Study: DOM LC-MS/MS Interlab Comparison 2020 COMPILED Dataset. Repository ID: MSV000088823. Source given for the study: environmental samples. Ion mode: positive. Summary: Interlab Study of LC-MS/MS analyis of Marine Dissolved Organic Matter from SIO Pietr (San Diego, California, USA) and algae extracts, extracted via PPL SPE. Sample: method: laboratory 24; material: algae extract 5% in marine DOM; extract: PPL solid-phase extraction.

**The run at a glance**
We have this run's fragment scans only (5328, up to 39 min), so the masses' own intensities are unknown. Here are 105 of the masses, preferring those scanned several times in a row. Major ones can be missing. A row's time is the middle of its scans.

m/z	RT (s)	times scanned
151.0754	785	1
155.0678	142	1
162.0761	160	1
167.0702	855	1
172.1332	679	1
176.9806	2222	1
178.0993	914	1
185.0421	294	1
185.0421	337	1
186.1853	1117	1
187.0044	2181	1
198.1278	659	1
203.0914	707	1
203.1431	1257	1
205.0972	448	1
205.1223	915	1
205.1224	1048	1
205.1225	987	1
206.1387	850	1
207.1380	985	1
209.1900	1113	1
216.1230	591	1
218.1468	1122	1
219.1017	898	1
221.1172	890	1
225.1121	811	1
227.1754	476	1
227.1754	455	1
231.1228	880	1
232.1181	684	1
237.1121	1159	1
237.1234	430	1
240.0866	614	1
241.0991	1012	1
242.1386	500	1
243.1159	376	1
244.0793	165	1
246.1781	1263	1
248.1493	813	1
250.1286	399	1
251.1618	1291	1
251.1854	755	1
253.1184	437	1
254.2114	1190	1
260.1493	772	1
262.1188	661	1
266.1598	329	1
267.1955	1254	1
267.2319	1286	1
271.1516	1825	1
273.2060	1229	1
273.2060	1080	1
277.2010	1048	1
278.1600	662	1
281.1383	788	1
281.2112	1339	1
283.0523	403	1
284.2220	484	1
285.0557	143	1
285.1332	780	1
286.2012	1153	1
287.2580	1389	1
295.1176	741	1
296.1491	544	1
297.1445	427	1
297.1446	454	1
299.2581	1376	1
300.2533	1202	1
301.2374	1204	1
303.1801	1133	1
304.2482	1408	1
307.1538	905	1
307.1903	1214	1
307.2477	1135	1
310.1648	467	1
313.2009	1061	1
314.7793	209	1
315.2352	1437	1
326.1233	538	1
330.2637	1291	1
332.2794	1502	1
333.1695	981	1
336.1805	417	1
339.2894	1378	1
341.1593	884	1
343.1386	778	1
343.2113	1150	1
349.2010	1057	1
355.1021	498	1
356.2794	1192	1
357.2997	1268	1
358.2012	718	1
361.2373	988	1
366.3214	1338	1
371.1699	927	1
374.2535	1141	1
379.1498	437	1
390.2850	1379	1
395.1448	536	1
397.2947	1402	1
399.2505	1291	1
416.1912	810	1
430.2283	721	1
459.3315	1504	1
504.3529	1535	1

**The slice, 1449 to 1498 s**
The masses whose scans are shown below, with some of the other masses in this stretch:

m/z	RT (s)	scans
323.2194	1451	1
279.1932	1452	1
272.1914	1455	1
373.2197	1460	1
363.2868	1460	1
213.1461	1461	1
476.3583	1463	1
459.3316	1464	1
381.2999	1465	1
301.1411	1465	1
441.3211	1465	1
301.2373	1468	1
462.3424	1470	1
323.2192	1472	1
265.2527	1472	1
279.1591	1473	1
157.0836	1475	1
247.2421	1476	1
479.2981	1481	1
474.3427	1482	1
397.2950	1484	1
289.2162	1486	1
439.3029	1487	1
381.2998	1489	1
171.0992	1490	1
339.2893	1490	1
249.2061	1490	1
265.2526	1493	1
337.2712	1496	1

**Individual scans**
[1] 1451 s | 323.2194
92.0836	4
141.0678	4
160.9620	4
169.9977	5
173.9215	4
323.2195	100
The ion is C17H32NaO4+. This ion alone may not settle the call.

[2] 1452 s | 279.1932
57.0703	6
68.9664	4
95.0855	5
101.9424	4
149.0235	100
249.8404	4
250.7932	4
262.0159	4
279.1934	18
Small ions: 95.0855 C7H11+, 57.0703 C4H9+. Formula: undetermined. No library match.

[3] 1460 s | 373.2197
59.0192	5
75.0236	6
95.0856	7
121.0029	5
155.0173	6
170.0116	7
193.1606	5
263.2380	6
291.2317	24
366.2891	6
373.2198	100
Likely siloxane background ion. This scan alone may not settle the call.

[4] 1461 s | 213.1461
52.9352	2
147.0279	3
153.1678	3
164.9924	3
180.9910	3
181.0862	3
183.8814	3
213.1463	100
The ion is C10H22NaO3+. This ion alone may not settle the call.

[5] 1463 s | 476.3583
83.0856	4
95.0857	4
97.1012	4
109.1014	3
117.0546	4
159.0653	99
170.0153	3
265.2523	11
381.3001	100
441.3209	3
Ion formula probably C25H50NO7+.
Peak assignments: 381.3001 C23H41O4+ | 265.2523 C18H33O+ | 159.0653 C7H11O4+ | 83.0856 C6H11+

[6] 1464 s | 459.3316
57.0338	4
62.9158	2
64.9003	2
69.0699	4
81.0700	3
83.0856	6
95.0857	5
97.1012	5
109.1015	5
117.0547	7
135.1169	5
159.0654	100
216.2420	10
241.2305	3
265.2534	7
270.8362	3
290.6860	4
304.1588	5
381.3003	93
Ion formula probably C25H47O7+.
Peak assignments: 381.3003 C23H41O4+ loss of C2H6O3 | 265.2534 C18H33O+ | 159.0654 C7H11O4+ | 135.1169 C10H15+ | 117.0547 C5H9O3+ | 109.1015 C8H13+ | 97.1012 C7H13+ | 95.0857 C7H11+ | 83.0856 C6H11+ | 57.0338 C3H5O+

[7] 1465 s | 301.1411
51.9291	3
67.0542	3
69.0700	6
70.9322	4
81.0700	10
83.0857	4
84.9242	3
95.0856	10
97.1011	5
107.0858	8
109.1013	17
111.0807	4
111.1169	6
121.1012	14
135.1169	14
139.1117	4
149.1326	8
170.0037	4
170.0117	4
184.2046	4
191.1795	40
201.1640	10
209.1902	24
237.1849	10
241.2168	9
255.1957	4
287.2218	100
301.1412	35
The ion is C16H22NaO4+. This ion alone may not settle the call. Much of the strong signal is not assigned to this ion.

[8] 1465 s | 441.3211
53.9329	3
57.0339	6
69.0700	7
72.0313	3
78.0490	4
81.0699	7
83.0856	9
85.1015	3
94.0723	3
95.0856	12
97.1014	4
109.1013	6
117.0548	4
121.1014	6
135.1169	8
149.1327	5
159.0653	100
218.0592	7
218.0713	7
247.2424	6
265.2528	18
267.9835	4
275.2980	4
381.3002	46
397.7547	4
Ion C25H45O6+, likely [M+H]+ of C25H44O6; structure open.
Peak assignments: 381.3002 C23H41O4+ loss of C2H4O2 | 265.2528 C18H33O+ | 247.2424 C18H31+ | 159.0653 C7H11O4+ | 149.1327 C11H17+ | 135.1169 C10H15+ | 121.1014 C9H13+ | 117.0548 C5H9O3+ | 109.1013 C8H13+ | 95.0856 C7H11+ | 83.0856 C6H11+ | 81.0699 C6H9+ | 69.0700 C5H9+ | 57.0339 C3H5O+

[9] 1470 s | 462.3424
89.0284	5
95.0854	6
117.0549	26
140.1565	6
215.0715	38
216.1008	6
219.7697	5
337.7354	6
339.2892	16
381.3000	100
Ion C24H48NO7+, likely [M+NH4]+ of C24H44O7; structure open.
Peak assignments: 381.3000 C23H41O4+ | 339.2892 C21H39O3+ | 117.0549 C5H9O3+ | 95.0854 C7H11+

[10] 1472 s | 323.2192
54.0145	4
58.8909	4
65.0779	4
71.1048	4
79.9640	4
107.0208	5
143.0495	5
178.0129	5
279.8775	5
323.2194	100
The ion is C17H32NaO4+. This ion alone may not settle the call.

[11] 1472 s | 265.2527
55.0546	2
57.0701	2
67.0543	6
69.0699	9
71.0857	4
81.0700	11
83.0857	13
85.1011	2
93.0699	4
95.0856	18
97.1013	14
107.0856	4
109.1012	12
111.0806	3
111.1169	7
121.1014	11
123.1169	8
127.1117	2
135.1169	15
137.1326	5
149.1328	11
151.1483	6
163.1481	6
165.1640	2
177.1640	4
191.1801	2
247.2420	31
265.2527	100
C18H34O2, seen as [M+H-H2O]+: FA 18:1. Double-bond position and branching are not determined.
Peak assignments: 265.2527 C18H33O+ (precursor) | 247.2420 C18H31+ loss of H2O | 191.1801 C14H23+ loss of C4H10O | 177.1640 C13H21+ loss of C5H12O | 165.1640 C12H21+ | 163.1481 C12H19+ | 151.1483 C11H19+ | 149.1328 C11H17+ | 137.1326 C10H17+ | 135.1169 C10H15+ | 127.1117 C8H15O+ | 123.1169 C9H15+ | 121.1014 C9H13+ | 111.1169 C8H15+ | 111.0806 C7H11O+ | 109.1012 C8H13+ | 107.0856 C8H11+ | 97.1013 C7H13+ | 95.0856 C7H11+ | 93.0699 C7H9+ | 85.1011 C6H13+ | 83.0857 C6H11+ | 81.0700 C6H9+ | 71.0857 C5H11+ | 69.0699 C5H9+ | 67.0543 C5H7+ | 57.0701 C4H9+ | 55.0546 C4H7+

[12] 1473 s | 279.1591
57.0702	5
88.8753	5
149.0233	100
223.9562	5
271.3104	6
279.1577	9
Ion C16H23O4+, likely [M+H]+ of C16H22O4; structure open. Likely class: Benzene and substituted derivatives.
Structure candidates for C16H22O4 [M+H]+, most likely first: 0.26 Dibutyl phthalate, CCCCOC(=O)c1ccccc1C(=O)OCCCC | 0.19 Diisobutyl phthalate, CC(C)COC(=O)c1ccccc1C(=O)OCC(C)C | 0.05 MEHP, CCCCC(CC)COC(=O)c1ccccc1C(=O)O | 0.04 Octyl hydrogen phthalate, CCCCCCCCOC(=O)c1ccccc1C(=O)O | 0.46 not listed
Peak assignments: 279.1577 C16H23O4+ (precursor) | 149.0233 C8H5O3+ | 57.0702 C4H9+

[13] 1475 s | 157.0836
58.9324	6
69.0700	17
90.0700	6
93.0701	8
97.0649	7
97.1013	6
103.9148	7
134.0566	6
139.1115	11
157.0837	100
Ion formula probably C6H14NaO3+. The call may need more than this one scan.

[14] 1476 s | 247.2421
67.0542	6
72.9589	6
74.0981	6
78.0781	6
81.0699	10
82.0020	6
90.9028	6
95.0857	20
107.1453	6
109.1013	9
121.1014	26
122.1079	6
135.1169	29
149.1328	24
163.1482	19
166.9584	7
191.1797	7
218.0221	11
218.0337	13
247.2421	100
Elutes with scan 11, and together they fit one molecule, C18H34O2, as [M+H-H2O]+ there and [M+H-2H2O]+ here. That would make the ion C18H31+.
Peak assignments: 247.2421 C18H31+ (precursor) | 191.1797 C14H23+ loss of C4H8 | 163.1482 C12H19+ loss of C6H12 | 149.1328 C11H17+ loss of C7H14 | 135.1169 C10H15+ | 121.1014 C9H13+ | 109.1013 C8H13+ | 95.0857 C7H11+ | 81.0699 C6H9+ | 67.0542 C5H7+

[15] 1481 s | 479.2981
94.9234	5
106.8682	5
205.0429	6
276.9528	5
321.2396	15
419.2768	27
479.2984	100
Ion C25H44NaO7+, likely [M+Na]+ of C25H44O7; structure open.
Peak assignments: 479.2984 C25H44NaO7+ (precursor) | 419.2768 C23H40NaO5+ loss of C2H4O2 | 321.2396 C18H34NaO3+

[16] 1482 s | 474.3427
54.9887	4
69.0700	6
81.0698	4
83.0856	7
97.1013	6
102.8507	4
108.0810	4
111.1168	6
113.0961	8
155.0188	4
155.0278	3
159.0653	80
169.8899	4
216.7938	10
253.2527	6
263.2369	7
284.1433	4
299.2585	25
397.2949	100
Elutes with scan 15, and together they fit one molecule, C25H44O7, as [M+Na]+ there and [M+NH4]+ here. The ion is then C25H48NO7+.
Peak assignments: 397.2949 C23H41O5+ loss of C2H7NO2 | 299.2585 C18H35O3+ | 263.2369 C18H31O+ | 253.2527 C17H33O+ | 159.0653 C7H11O4+ | 113.0961 C7H13O+ | 111.1168 C8H15+ | 97.1013 C7H13+ | 83.0856 C6H11+ | 69.0700 C5H9+

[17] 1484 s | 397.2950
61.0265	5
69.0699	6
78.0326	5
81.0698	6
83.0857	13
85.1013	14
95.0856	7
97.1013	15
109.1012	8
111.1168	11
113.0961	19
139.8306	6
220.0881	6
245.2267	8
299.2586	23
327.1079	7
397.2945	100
The ion is C23H41O5+.
Peak assignments: 397.2945 C23H41O5+ (precursor) | 299.2586 C18H35O3+ loss of C5H6O2 | 245.2267 C18H29+ | 113.0961 C7H13O+ | 111.1168 C8H15+ | 109.1012 C8H13+ | 97.1013 C7H13+ | 95.0856 C7H11+ | 85.1013 C6H13+ | 83.0857 C6H11+ | 81.0698 C6H9+ | 69.0699 C5H9+

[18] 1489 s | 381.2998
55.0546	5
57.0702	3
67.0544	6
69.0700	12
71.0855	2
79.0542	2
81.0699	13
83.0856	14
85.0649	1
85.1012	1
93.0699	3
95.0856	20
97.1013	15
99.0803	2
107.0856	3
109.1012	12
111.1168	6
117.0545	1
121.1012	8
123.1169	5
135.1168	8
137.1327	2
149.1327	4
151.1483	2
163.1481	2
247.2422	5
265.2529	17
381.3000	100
The ion is C23H41O4+. Likely class: Glycerolipids.
Peak assignments: 381.3000 C23H41O4+ (precursor) | 265.2529 C18H33O+ | 247.2422 C18H31+ | 163.1481 C12H19+ | 151.1483 C11H19+ | 149.1327 C11H17+ | 137.1327 C10H17+ | 135.1168 C10H15+ | 123.1169 C9H15+ | 121.1012 C9H13+ | 117.0545 C5H9O3+ | 111.1168 C8H15+ | 109.1012 C8H13+ | 107.0856 C8H11+ | 99.0803 C6H11O+ | 97.1013 C7H13+ | 95.0856 C7H11+ | 93.0699 C7H9+ | 85.1012 C6H13+ | 85.0649 C5H9O+ | 83.0856 C6H11+ | 81.0699 C6H9+ | 79.0542 C6H7+ | 71.0855 C5H11+ | 69.0700 C5H9+ | 67.0544 C5H7+ | 57.0702 C4H9+ | 55.0546 C4H7+

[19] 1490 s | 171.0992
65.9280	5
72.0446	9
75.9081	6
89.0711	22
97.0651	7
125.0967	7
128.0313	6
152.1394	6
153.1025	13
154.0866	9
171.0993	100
Small ions: 97.0651 C6H9O+. Formula: undetermined. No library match.

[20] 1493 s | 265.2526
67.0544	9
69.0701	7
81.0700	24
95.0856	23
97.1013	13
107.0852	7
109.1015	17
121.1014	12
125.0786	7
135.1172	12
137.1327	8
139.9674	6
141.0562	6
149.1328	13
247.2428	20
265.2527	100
The ion is C18H33O+. Likely class: Fatty Acyls.
Peak assignments: 265.2527 C18H33O+ (precursor) | 247.2428 C18H31+ loss of H2O | 149.1328 C11H17+ | 137.1327 C10H17+ | 135.1172 C10H15+ | 121.1014 C9H13+ | 109.1015 C8H13+ | 107.0852 C8H11+ | 97.1013 C7H13+ | 95.0856 C7H11+ | 81.0700 C6H9+ | 69.0701 C5H9+ | 67.0544 C5H7+

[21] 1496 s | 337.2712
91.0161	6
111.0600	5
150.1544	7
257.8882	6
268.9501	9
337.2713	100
The ion is C19H38NaO3+. This ion alone may not settle the call.

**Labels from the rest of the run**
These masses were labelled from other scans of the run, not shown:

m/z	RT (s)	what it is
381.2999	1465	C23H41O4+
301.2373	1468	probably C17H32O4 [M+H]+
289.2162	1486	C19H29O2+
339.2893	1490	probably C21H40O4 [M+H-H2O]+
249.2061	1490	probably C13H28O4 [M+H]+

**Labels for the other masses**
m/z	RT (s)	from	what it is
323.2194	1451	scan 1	probably C17H32NaO4+
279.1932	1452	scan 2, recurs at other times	unassigned (perhaps background, or a peak's tail)
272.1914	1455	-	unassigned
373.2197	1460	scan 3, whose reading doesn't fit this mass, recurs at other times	unassigned (perhaps background, or a peak's tail)
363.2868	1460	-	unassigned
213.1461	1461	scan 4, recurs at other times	probably C10H22NaO3+ (perhaps background, or a peak's tail)
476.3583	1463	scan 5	tentatively C25H50NO7+
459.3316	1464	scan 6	tentatively C25H47O7+
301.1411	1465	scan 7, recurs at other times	probably C16H22NaO4+ (the spectrum may be mixed) (perhaps background, or a peak's tail)
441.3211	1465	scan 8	probably C25H44O6 [M+H]+
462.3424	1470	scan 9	probably C24H44O7 [M+NH4]+
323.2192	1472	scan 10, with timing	probably [M+Na]+ of the molecule that gives 301.2373 (C17H32O4)
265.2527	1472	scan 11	putatively FA 18:1, C18H34O2 [M+H-H2O]+
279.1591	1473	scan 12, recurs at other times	probably C16H22O4 [M+H]+ (perhaps background, or a peak's tail)
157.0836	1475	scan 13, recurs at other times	tentatively C6H14NaO3+ (perhaps background, or a peak's tail)
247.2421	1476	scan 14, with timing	probably [M+H-2H2O]+ of the molecule that gives 265.2527 (putatively FA 18:1)
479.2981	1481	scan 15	probably C25H44O7 [M+Na]+
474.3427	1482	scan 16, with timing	probably [M+NH4]+ of the molecule that gives 479.2981 (C25H44O7)
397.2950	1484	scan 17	C23H41O5+
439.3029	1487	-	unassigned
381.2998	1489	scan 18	C23H41O4+
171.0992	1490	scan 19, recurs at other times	unassigned (perhaps background, or a peak's tail)
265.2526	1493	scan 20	C18H33O+
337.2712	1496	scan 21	probably C19H38NaO3+

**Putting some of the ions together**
- At 1468 s, 2 masses probably come from one molecule, C17H32O4: 301.2373 [M+H]+ and 323.2192 [M+Na]+.
- At 1472 s, 2 masses probably come from one molecule, putatively FA 18:1 (C18H34O2): 265.2527 [M+H-H2O]+ and 247.2421 [M+H-2H2O]+.
- At 1481 s, 2 masses probably come from one molecule, C25H44O7: 479.2981 [M+Na]+ and 474.3427 [M+NH4]+.